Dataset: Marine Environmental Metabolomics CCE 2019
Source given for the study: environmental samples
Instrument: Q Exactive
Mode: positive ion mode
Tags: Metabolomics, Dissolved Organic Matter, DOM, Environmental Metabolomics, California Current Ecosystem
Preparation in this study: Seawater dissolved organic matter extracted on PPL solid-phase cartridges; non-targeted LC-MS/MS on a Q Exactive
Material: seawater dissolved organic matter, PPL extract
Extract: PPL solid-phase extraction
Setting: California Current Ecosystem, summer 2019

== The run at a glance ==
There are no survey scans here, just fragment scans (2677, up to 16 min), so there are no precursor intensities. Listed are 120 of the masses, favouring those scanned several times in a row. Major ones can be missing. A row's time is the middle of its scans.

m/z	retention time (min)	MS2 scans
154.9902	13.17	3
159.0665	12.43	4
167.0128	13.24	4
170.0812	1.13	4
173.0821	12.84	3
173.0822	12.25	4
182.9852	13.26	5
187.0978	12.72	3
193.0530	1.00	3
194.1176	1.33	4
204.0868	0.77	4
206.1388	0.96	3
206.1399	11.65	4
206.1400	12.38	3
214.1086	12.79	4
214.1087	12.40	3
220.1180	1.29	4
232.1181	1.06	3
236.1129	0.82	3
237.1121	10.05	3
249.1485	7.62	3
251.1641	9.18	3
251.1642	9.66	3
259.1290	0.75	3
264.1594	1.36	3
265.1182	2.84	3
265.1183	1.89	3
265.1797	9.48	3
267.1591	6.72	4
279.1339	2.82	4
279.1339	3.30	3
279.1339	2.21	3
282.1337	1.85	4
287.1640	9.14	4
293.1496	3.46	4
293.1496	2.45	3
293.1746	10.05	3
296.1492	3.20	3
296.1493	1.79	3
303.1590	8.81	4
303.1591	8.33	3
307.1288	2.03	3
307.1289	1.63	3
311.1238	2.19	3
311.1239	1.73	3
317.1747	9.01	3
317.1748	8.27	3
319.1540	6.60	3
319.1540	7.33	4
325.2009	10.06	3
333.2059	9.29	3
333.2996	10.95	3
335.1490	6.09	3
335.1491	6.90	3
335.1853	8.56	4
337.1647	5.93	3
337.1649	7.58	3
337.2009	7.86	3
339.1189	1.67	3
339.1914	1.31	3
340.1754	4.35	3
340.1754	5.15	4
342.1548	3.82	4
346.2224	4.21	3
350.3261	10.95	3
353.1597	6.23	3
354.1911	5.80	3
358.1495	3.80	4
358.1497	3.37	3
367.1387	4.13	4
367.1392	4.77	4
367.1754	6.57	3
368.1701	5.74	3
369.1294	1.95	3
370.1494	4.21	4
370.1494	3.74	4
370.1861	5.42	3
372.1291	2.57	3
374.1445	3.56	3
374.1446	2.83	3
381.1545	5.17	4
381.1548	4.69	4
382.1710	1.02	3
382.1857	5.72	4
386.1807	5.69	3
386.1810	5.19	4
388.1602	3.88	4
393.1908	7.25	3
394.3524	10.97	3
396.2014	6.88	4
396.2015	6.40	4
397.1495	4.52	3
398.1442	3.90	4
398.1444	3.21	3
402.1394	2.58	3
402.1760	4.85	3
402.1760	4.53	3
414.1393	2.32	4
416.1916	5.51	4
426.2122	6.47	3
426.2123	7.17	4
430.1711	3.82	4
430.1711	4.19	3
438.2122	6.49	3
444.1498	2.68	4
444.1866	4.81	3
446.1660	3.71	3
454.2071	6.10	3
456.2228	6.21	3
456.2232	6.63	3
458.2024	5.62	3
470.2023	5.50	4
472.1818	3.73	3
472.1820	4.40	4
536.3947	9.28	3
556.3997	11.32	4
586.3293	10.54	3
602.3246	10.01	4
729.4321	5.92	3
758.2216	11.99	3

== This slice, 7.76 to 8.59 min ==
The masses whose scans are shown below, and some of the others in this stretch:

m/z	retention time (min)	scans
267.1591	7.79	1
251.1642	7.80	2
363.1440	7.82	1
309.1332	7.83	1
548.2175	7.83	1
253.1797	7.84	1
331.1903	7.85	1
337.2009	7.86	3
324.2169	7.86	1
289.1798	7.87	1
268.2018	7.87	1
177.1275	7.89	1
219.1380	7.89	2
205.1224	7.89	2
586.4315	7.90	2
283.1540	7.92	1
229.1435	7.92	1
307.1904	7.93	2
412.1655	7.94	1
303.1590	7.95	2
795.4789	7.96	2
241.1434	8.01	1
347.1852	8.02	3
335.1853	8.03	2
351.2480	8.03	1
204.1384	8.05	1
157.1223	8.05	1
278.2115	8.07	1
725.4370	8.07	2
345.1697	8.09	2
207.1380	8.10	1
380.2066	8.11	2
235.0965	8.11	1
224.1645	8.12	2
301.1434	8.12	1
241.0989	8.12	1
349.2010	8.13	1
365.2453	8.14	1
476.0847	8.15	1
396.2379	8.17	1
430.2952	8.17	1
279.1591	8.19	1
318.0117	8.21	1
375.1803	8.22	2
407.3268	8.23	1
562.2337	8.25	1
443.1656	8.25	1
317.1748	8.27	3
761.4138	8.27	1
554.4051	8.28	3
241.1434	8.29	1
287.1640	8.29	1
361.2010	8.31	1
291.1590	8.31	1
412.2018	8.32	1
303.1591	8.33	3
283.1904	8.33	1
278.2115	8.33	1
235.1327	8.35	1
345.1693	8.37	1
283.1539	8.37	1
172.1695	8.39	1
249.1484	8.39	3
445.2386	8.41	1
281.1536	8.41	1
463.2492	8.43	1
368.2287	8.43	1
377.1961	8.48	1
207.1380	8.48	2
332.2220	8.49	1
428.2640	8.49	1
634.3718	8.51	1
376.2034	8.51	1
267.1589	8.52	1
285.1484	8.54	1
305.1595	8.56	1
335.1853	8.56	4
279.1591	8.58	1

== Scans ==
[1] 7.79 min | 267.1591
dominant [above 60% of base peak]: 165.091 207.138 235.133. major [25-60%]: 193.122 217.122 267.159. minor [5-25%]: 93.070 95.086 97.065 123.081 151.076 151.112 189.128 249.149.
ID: Ion formula C15H23O4+; adduct and structure open. Confidence 1.00.
Peak assignments: 93.070: C7H9+ (C8H14O4 lost) | 95.086: C7H11+ (C8H12O4 lost) | 97.065: C6H9O+ (C9H14O3 lost) | 123.081: C8H11O+ (C7H12O3 lost) | 151.076: C9H11O2+ (C6H12O2 lost) | 151.112: C10H15O+ (C5H8O3 lost) | 165.091: C10H13O2+ (C5H10O2 lost) | 189.128: C13H17O+ (C2H6O3 lost) | 193.122: C12H17O2+ (C3H6O2 lost) | 207.138: C13H19O2+ (C2H4O2 lost) | 217.122: C14H17O2+ | 235.133: C14H19O3+ (CH4O lost) | 249.149: C15H21O3+ (H2O lost) | 267.159: precursor

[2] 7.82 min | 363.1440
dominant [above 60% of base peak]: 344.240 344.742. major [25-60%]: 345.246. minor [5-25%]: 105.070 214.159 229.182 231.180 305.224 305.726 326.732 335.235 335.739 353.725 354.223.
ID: Ion formula C19H23O7+; adduct and structure open. A better scan would help confirm this. Much of the strong signal is not assigned to this ion.

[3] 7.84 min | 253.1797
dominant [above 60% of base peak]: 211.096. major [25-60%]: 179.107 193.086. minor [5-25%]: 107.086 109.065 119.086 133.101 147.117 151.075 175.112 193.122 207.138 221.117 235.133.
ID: Ion C15H25O3+, likely [M+H]+ of C15H24O3; structure open. Much of the strong signal is not assigned to this ion.

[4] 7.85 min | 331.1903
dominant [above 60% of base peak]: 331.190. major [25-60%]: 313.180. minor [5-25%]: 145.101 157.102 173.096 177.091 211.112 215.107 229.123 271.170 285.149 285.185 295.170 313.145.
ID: Ion formula C20H27O4+; adduct and structure open. Confidence 1.00.
Peak assignments: 173.096: C12H13O+ (C8H14O3 lost) | 177.091: C11H13O2+ (C9H14O2 lost) | 211.112: C15H15O+ (C5H12O3 lost) | 215.107: C14H15O2+ (C6H12O2 lost) | 229.123: C15H17O2+ (C5H10O2 lost) | 271.170: C18H23O2+ (C2H4O2 lost) | 285.149: C18H21O3+ (C2H6O lost) | 285.185: C19H25O2+ (CH2O2 lost) | 295.170: C20H23O2+ (2 H2O lost) | 313.180: C20H25O3+ (H2O lost) | 331.190: precursor

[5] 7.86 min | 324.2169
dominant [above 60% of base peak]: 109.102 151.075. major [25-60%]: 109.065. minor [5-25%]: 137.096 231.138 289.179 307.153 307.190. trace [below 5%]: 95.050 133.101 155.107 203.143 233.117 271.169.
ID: Ion formula C18H30NO4+; adduct and structure open. Confidence 1.00.
Peak assignments: 95.050: C6H7O+ | 109.065: C7H9O+ | 109.102: C8H13+ | 137.096: C9H13O+ (C9H17NO3 lost) | 151.075: C9H11O2+ (C9H19NO2 lost) | 203.143: C14H19O+ (C4H11NO3 lost) | 231.138: C15H19O2+ | 289.179: C18H25O3+ (H2O + NH3 lost)

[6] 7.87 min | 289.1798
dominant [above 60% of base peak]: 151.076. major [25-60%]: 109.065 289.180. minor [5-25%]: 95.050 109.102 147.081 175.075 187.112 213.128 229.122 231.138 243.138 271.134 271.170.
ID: Ion formula C18H25O3+; adduct and structure open. Confidence 1.00.
Peak assignments: 95.050: C6H7O+ (C12H18O2 lost) | 109.065: C7H9O+ (C11H16O2 lost) | 109.102: C8H13+ (C10H12O3 lost) | 147.081: C10H11O+ (C8H14O2 lost) | 151.076: C9H11O2+ (C9H14O lost) | 175.075: C11H11O2+ (C7H14O lost) | 187.112: C13H15O+ (C5H10O2 lost) | 213.128: C15H17O+ (C3H8O2 lost) | 229.122: C15H17O2+ (C3H8O lost) | 231.138: C15H19O2+ (C3H6O lost) | 243.138: C16H19O2+ (C2H6O lost) | 271.170: C18H23O2+ (H2O lost) | 289.180: precursor

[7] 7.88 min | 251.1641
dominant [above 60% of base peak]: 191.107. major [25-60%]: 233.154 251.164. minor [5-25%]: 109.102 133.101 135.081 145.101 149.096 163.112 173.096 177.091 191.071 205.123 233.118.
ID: Ion C15H23O3+, likely [M+H]+ of C15H22O3; structure open. Confidence 0.83.
Peak assignments: 109.102: C8H13+ (C7H10O3 lost) | 135.081: C9H11O+ (C6H12O2 lost) | 149.096: C10H13O+ (C5H10O2 lost) | 163.112: C11H15O+ (C4H8O2 lost) | 173.096: C12H13O+ | 177.091: C11H13O2+ (C4H10O lost) | 191.107: C12H15O2+ (C3H8O lost) | 205.123: C13H17O2+ (C2H6O lost) | 233.154: C15H21O2+ (H2O lost) | 251.164: precursor

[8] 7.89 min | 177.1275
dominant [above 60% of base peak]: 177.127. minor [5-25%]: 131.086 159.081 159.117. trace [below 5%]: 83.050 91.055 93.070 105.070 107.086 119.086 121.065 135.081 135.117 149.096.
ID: Ion formula C12H17O+; adduct and structure open. Confidence 1.00.
Peak assignments: 83.050: C5H7O+ (C7H10 lost) | 91.055: C7H7+ (C5H10O lost) | 93.070: C7H9+ (C5H8O lost) | 105.070: C8H9+ (C4H8O lost) | 107.086: C8H11+ (C4H6O lost) | 119.086: C9H11+ (C3H6O lost) | 121.065: C8H9O+ (C4H8 lost) | 131.086: C10H11+ (C2H6O lost) | 135.081: C9H11O+ (C3H6 lost) | 135.117: C10H15+ (C2H2O lost) | 149.096: C10H13O+ (C2H4 lost) | 159.117: C12H15+ (H2O lost) | 177.127: precursor

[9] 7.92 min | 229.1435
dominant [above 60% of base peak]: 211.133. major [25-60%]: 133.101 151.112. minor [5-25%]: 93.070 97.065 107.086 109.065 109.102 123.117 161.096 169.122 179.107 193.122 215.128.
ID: Ion C12H21O4+, likely [M+H]+ of C12H20O4; structure open. Confidence 0.99.
Peak assignments: 93.070: C7H9+ (C5H12O4 lost) | 97.065: C6H9O+ (C6H12O3 lost) | 107.086: C8H11+ (C4H10O4 lost) | 109.065: C7H9O+ (C5H12O3 lost) | 109.102: C8H13+ (C4H8O4 lost) | 123.117: C9H15+ (C3H6O4 lost) | 151.112: C10H15O+ (C2H6O3 lost) | 161.096: C11H13O+ | 169.122: C10H17O2+ (C2H4O2 lost) | 179.107: C11H15O2+ | 193.122: C12H17O2+ (2 H2O lost) | 211.133: C12H19O3+ (H2O lost) | 215.128: C11H19O4+ (CH2 lost)

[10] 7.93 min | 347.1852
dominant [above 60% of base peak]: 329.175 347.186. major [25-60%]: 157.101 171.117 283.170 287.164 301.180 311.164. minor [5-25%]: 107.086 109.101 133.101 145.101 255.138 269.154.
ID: Ion formula C20H27O5+; adduct and structure open. Confidence 1.00.
Peak assignments: 107.086: C8H11+ | 109.101: C8H13+ | 171.117: C13H15+ (C7H12O5 lost) | 255.138: C17H19O2+ (C3H8O3 lost) | 269.154: C18H21O2+ (C2H6O3 lost) | 283.170: C19H23O2+ (CH2O2 + H2O lost) | 287.164: C18H23O3+ (C2H4O2 lost) | 301.180: C19H25O3+ (CH2O2 lost) | 311.164: C20H23O3+ (2 H2O lost) | 329.175: C20H25O4+ (H2O lost) | 347.186: precursor

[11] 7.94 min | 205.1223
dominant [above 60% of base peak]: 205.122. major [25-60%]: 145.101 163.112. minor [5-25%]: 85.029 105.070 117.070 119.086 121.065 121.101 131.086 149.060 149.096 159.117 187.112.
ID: Ion formula C13H17O2+; adduct and structure open. Confidence 0.99.
Peak assignments: 85.029: C4H5O2+ (C9H12 lost) | 105.070: C8H9+ (C5H8O2 lost) | 117.070: C9H9+ (C4H8O2 lost) | 119.086: C9H11+ (C4H6O2 lost) | 121.065: C8H9O+ (C5H8O lost) | 121.101: C9H13+ (C4H4O2 lost) | 131.086: C10H11+ (C3H6O2 lost) | 149.060: C9H9O2+ (C4H8 lost) | 149.096: C10H13O+ (C3H4O lost) | 159.117: C12H15+ (CH2O2 lost) | 163.112: C11H15O+ (C2H2O lost) | 187.112: C13H15O+ (H2O lost) | 205.122: precursor

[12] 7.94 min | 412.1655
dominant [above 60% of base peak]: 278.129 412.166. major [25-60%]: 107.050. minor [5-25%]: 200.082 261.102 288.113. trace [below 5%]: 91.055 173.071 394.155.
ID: [M+H]+ of Coelenteramide (C25H21N3O3); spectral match. O=C(Cc1ccc(O)cc1)Nc1ncc(-c2ccc(O)cc2)nc1Cc1ccccc1.
Peak assignments: 91.055: C7H7+ benzyl/tropylium | 107.050: C7H7O+ hydroxybenzyl | 200.082: C11H10N3O+ | 261.102: C17H13N2O+ (C8H9NO2 lost) | 278.129: C17H16N3O+ (C8H6O2 lost) | 288.113: C18H14N3O+ (C7H8O2 lost) | 394.155: C25H20N3O2+ (H2O lost) | 412.166: precursor

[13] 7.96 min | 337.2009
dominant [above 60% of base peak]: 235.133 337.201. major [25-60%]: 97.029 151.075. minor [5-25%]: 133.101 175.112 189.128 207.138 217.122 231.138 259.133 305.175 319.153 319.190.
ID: Ion formula C19H29O5+; adduct and structure open. Confidence 0.99.
Peak assignments: 97.029: C5H5O2+ | 151.075: C9H11O2+ (C10H18O3 lost) | 175.112: C12H15O+ (C7H14O4 lost) | 189.128: C13H17O+ (C6H12O4 lost) | 207.138: C13H19O2+ (C6H10O3 lost) | 217.122: C14H17O2+ (C5H12O3 lost) | 231.138: C15H19O2+ (C4H10O3 lost) | 235.133: C14H19O3+ (C5H10O2 lost) | 259.133: C16H19O3+ | 305.175: C18H25O4+ (CH4O lost) | 319.190: C19H27O4+ (H2O lost) | 337.201: precursor

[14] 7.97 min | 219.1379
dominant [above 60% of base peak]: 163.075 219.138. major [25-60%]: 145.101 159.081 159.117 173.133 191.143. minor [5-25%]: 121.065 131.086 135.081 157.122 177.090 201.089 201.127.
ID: Ion C14H19O2+, likely [M+H]+ of C14H18O2; structure open. Confidence 0.80.
Peak assignments: 121.065: C8H9O+ (C6H10O lost) | 131.086: C10H11+ (C4H8O2 lost) | 135.081: C9H11O+ (C5H8O lost) | 159.081: C11H11O+ (C3H8O lost) | 159.117: C12H15+ (C2H4O2 lost) | 163.075: C10H11O2+ (C4H8 lost) | 173.133: C13H17+ (CH2O2 lost) | 191.143: C13H19O+ (CO lost) | 201.127: C14H17O+ (H2O lost) | 219.138: precursor

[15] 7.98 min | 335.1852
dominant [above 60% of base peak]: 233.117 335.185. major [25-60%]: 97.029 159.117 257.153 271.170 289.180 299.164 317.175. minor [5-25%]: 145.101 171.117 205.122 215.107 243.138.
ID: Ion formula C19H27O5+; adduct and structure open. Confidence 1.00.
Peak assignments: 97.029: C5H5O2+ | 159.117: C12H15+ (C7H12O5 lost) | 171.117: C13H15+ (C6H12O5 lost) | 205.122: C13H17O2+ (C6H10O3 lost) | 215.107: C14H15O2+ (C5H12O3 lost) | 233.117: C14H17O3+ (C5H10O2 lost) | 243.138: C16H19O2+ (C3H8O3 lost) | 257.153: C17H21O2+ (C2H6O3 lost) | 271.170: C18H23O2+ (CH2O2 + H2O lost) | 289.180: C18H25O3+ (CH2O2 lost) | 299.164: C19H23O3+ (2 H2O lost) | 317.175: C19H25O4+ (H2O lost) | 335.185: precursor

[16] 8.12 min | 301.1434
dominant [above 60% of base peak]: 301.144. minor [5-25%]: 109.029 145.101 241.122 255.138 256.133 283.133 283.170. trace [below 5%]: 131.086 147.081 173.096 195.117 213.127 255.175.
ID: Ion formula C18H21O4+; adduct and structure open. Confidence 0.99.
Peak assignments: 109.029: C6H5O2+ (C12H16O2 lost) | 131.086: C10H11+ (C8H10O4 lost) | 147.081: C10H11O+ (C8H10O3 lost) | 173.096: C12H13O+ (C6H8O3 lost) | 195.117: C15H15+ (C3H6O4 lost) | 213.127: C15H17O+ (C3H4O3 lost) | 241.122: C16H17O2+ (C2H4O2 lost) | 255.138: C17H19O2+ (CH2O2 lost) | 283.133: C18H19O3+ (H2O lost) | 301.144: precursor

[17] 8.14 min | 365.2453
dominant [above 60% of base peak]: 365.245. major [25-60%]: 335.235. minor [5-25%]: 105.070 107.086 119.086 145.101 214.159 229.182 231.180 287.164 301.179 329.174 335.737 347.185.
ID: Precursor loses CH2O to 335.235. Fragments with one fitting formula: 119.086 C9H11+, 107.086 C8H11+, 105.070 C8H9+.

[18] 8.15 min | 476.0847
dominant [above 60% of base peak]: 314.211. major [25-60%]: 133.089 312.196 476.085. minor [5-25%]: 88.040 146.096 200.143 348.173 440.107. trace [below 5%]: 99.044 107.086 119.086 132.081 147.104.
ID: Fragments with one fitting formula: 146.096 C10H12N+, 88.040 C3H6NO2+.

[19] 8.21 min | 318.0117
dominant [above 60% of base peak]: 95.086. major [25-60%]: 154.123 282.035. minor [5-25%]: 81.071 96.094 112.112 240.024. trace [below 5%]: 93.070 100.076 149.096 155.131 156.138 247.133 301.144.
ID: Precursor loses HCl to 282.035. Fragments with one fitting formula: 112.112 C7H14N+, 95.086 C7H11+.

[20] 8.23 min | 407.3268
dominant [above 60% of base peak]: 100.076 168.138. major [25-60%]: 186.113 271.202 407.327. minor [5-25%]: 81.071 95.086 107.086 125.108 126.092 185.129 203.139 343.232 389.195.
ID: Ion C24H43N2O3+, likely [M+H]+ of C24H42N2O3; structure open. Confidence 0.80.
Peak assignments: 81.071: C6H9+ | 95.086: C7H11+ | 100.076: C5H10NO+ | 107.086: C8H11+ | 125.108: C7H13N2+ | 126.092: C7H12NO+ | 168.138: C10H18NO+ | 185.129: C9H17N2O2+ | 186.113: C9H16NO3+ | 203.139: C9H19N2O3+ | 271.202: C14H27N2O3+ (C10H16 lost) | 407.327: precursor

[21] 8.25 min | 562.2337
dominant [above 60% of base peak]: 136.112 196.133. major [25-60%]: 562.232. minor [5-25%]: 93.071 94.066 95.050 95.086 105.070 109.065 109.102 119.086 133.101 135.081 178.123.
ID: Formula candidates: C21H40NO16+, score 0.83; C34H32N3O5+, score 0.13. Assuming C21H40NO16+: assigned product ions: 196.133 C11H18NO2+, 178.123 C11H16NO+, 136.112 C9H14N+, 135.081 C9H11O+, 119.086 C9H11+, 109.102 C8H13+, 109.065 C7H9O+, 105.070 C8H9+, 95.086 C7H11+, 95.050 C6H7O+, 94.066 C6H8N+, 93.071 C7H9+.

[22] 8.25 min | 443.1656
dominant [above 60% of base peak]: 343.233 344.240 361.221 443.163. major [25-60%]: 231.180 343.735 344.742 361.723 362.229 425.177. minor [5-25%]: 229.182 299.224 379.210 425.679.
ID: Not annotated.

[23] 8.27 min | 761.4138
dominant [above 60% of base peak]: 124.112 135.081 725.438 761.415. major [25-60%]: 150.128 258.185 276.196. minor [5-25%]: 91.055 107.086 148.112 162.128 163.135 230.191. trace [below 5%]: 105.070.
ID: Precursor loses HCl to 725.438. Fragments with one fitting formula: 162.128 C11H16N+, 150.128 C10H16N+, 148.112 C10H14N+, 135.081 C9H11O+, 124.112 C8H14N+, 107.086 C8H11+, 91.055 C7H7+.

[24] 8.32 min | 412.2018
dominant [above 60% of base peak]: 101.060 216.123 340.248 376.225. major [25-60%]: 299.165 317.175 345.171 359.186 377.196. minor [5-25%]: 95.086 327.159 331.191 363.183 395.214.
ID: Precursor loses HCl to 376.225. Fragments with one fitting formula: 101.060 C5H9O2+, 95.086 C7H11+.

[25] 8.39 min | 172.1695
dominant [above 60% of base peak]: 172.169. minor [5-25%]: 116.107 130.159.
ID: Ion C10H22NO+, likely [M+H]+ of C10H21NO; structure open. Confidence 0.99. Likely class: Carboxylic acids and derivatives.
Chance of each structure for C10H21NO [M+H]+: N,N-Dibutylacetamide, CCCCN(CCCC)C(C)=O: 0.39 | not listed: 0.61
Peak assignments: 116.107: C6H14NO+ (C4H8 lost) | 130.159: C8H20N+ (C2H2O lost) | 172.169: precursor

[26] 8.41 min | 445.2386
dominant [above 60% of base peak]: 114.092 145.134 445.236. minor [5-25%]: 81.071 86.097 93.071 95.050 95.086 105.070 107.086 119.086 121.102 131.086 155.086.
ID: Fragments with one fitting formula: 155.086 C12H11+, 145.134 C7H17N2O+, 131.086 C10H11+, 121.102 C9H13+, 119.086 C9H11+, 114.092 C6H12NO+, 107.086 C8H11+, 105.070 C8H9+, 95.086 C7H11+, 86.097 C5H12N+. Formula candidates: C17H37N2O11+, score 0.09.

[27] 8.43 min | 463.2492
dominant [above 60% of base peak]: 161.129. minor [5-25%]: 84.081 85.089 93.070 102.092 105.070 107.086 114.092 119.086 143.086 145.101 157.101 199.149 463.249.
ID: Fragments with one fitting formula: 161.129 C7H17N2O2+, 143.086 C11H11+, 119.086 C9H11+, 114.092 C6H12NO+, 107.086 C8H11+, 105.070 C8H9+, 102.092 C5H12NO+, 93.070 C7H9+.

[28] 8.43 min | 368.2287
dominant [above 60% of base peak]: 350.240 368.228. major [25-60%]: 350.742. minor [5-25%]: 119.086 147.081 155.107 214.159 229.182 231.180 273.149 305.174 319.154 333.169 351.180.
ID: Fragments with one fitting formula: 155.107 C9H15O2+, 119.086 C9H11+.

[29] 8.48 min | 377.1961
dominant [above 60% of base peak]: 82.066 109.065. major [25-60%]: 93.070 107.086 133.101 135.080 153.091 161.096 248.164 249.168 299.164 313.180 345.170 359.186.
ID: Precursor loses H2O to 359.186, CH4O to 345.170, CH2O2 + H2O to 313.180. Fragments with one fitting formula: 161.096 C11H13O+, 135.080 C9H11O+, 109.065 C7H9O+, 107.086 C8H11+, 93.070 C7H9+, 82.066 C5H8N+.

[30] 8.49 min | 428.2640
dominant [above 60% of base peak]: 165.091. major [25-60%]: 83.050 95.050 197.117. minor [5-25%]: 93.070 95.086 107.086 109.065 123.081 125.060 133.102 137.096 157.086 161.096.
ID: Ion C22H38NO7+, likely [M+H]+ of C22H37NO7; structure open. Confidence 0.89.
Peak assignments: 83.050: C5H7O+ | 93.070: C7H9+ | 95.050: C6H7O+ | 95.086: C7H11+ | 107.086: C8H11+ | 109.065: C7H9O+ | 123.081: C8H11O+ | 125.060: C7H9O2+ | 137.096: C9H13O+ | 161.096: C11H13O+ | 165.091: C10H13O2+ | 197.117: C11H17O3+

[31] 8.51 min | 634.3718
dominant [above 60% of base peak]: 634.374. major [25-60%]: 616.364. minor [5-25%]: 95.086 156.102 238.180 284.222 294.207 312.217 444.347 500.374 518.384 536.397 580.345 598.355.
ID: Precursor loses H2O to 616.364, H3PO4 to 536.397. Fragments with one fitting formula: 156.102 C8H14NO2+, 95.086 C7H11+. Formula candidates: C38H52NO7+, score 0.47.

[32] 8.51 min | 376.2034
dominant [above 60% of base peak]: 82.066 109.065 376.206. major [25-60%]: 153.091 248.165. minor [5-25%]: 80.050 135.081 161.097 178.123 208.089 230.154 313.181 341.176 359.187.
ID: Fragments with one fitting formula: 135.081 C9H11O+, 109.065 C7H9O+, 80.050 C5H6N+.

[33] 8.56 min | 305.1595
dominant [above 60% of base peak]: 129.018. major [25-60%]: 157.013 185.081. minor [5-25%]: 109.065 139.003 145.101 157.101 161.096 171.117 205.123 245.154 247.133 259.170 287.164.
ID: Tentatively 1,3-Dibutyl citrate, CCCCOC(=O)CC(O)(CC(=O)OCCCC)C(=O)O or a related isomer (C14H24O7, [M+H]+). Confidence 0.50.
Peak assignments: 109.065: C7H9O+ (C7H16O6 lost) | 129.018: C5H5O4+ (C9H20O3 lost) | 157.013: C6H5O5+ | 161.096: C11H13O+ | 171.117: C13H15+ | 185.081: C9H13O4+ (C5H12O3 lost) | 205.123: C13H17O2+

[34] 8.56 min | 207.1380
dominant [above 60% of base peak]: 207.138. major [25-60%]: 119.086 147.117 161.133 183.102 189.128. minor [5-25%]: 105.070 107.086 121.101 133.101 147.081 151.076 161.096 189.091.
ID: Ion formula C13H19O2+; adduct and structure open. Confidence 0.99.
Peak assignments: 105.070: C8H9+ (C5H10O2 lost) | 107.086: C8H11+ (C5H8O2 lost) | 119.086: C9H11+ (C4H8O2 lost) | 121.101: C9H13+ (C4H6O2 lost) | 147.081: C10H11O+ (C3H8O lost) | 147.117: C11H15+ (C2H4O2 lost) | 151.076: C9H11O2+ (C4H8 lost) | 161.096: C11H13O+ (C2H6O lost) | 161.133: C12H17+ (CH2O2 lost) | 189.128: C13H17O+ (H2O lost) | 207.138: precursor

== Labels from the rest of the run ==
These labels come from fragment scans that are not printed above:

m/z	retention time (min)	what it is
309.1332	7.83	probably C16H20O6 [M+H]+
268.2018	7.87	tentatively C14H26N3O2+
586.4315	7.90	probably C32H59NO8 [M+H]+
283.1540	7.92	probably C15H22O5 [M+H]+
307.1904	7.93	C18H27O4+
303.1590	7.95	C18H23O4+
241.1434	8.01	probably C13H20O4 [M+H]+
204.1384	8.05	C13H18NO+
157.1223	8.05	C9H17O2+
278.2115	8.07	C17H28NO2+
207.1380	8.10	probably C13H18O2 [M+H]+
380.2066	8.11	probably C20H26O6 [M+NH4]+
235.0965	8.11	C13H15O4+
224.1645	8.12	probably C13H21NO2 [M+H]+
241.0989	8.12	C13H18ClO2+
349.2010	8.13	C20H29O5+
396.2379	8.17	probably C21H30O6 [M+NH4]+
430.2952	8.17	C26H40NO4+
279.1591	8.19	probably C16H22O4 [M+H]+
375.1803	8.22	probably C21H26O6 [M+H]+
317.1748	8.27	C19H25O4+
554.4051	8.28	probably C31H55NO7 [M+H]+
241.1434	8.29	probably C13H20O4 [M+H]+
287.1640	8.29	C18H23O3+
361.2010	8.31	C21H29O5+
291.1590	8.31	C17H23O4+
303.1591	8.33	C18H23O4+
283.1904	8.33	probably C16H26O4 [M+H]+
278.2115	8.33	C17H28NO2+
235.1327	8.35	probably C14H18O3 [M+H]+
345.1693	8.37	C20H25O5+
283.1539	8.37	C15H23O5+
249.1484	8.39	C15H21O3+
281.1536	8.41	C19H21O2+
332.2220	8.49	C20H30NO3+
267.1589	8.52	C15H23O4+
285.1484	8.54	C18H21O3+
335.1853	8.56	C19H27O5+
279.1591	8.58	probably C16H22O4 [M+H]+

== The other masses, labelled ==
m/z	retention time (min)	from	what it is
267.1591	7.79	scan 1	C15H23O4+
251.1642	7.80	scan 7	probably C15H22O3 [M+H]+
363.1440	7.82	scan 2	probably C19H23O7+ (the spectrum may be mixed)
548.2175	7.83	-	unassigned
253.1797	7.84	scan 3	probably C15H24O3 [M+H]+ (the spectrum may be mixed)
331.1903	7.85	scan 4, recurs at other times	C20H27O4+ (perhaps background, or a peak's tail)
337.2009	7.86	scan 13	C19H29O5+
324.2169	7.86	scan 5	C18H30NO4+
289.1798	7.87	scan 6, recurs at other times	C18H25O3+ (perhaps background, or a peak's tail)
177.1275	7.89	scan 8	C12H17O+
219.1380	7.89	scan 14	probably C14H18O2 [M+H]+
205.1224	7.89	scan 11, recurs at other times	C13H17O2+ (perhaps background, or a peak's tail)
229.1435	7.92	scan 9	probably C12H20O4 [M+H]+
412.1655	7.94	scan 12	putatively Coelenteramide, C25H21N3O3 [M+H]+
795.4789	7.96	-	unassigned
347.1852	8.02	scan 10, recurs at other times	C20H27O5+ (perhaps background, or a peak's tail)
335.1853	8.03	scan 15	C19H27O5+
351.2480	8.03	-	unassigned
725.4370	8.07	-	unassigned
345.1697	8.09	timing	probably [M+H-H2O]+ of the molecule that gives 380.2066 (C20H26O6)
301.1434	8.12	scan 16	C18H21O4+
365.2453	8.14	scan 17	unassigned
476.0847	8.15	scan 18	unassigned
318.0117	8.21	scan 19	unassigned
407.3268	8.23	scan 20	probably C24H42N2O3 [M+H]+
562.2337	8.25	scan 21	unassigned
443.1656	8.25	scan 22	unassigned
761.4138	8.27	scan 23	unassigned
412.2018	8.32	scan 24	unassigned
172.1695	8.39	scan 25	probably C10H21NO [M+H]+
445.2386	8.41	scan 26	unassigned
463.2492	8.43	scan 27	unassigned
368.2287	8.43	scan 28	unassigned
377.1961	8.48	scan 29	unassigned
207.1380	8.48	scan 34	C13H19O2+
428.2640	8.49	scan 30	probably C22H37NO7 [M+H]+
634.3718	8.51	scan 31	unassigned
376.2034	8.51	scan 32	unassigned
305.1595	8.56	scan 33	tentatively 1,3-Dibutyl citrate or an isomer, C14H24O7 [M+H]+, usually a lab contaminant

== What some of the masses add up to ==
- At 8.11 min, 2 masses probably come from one molecule, C20H26O6: 380.2066 [M+NH4]+ and 345.1697 [M+H-H2O]+.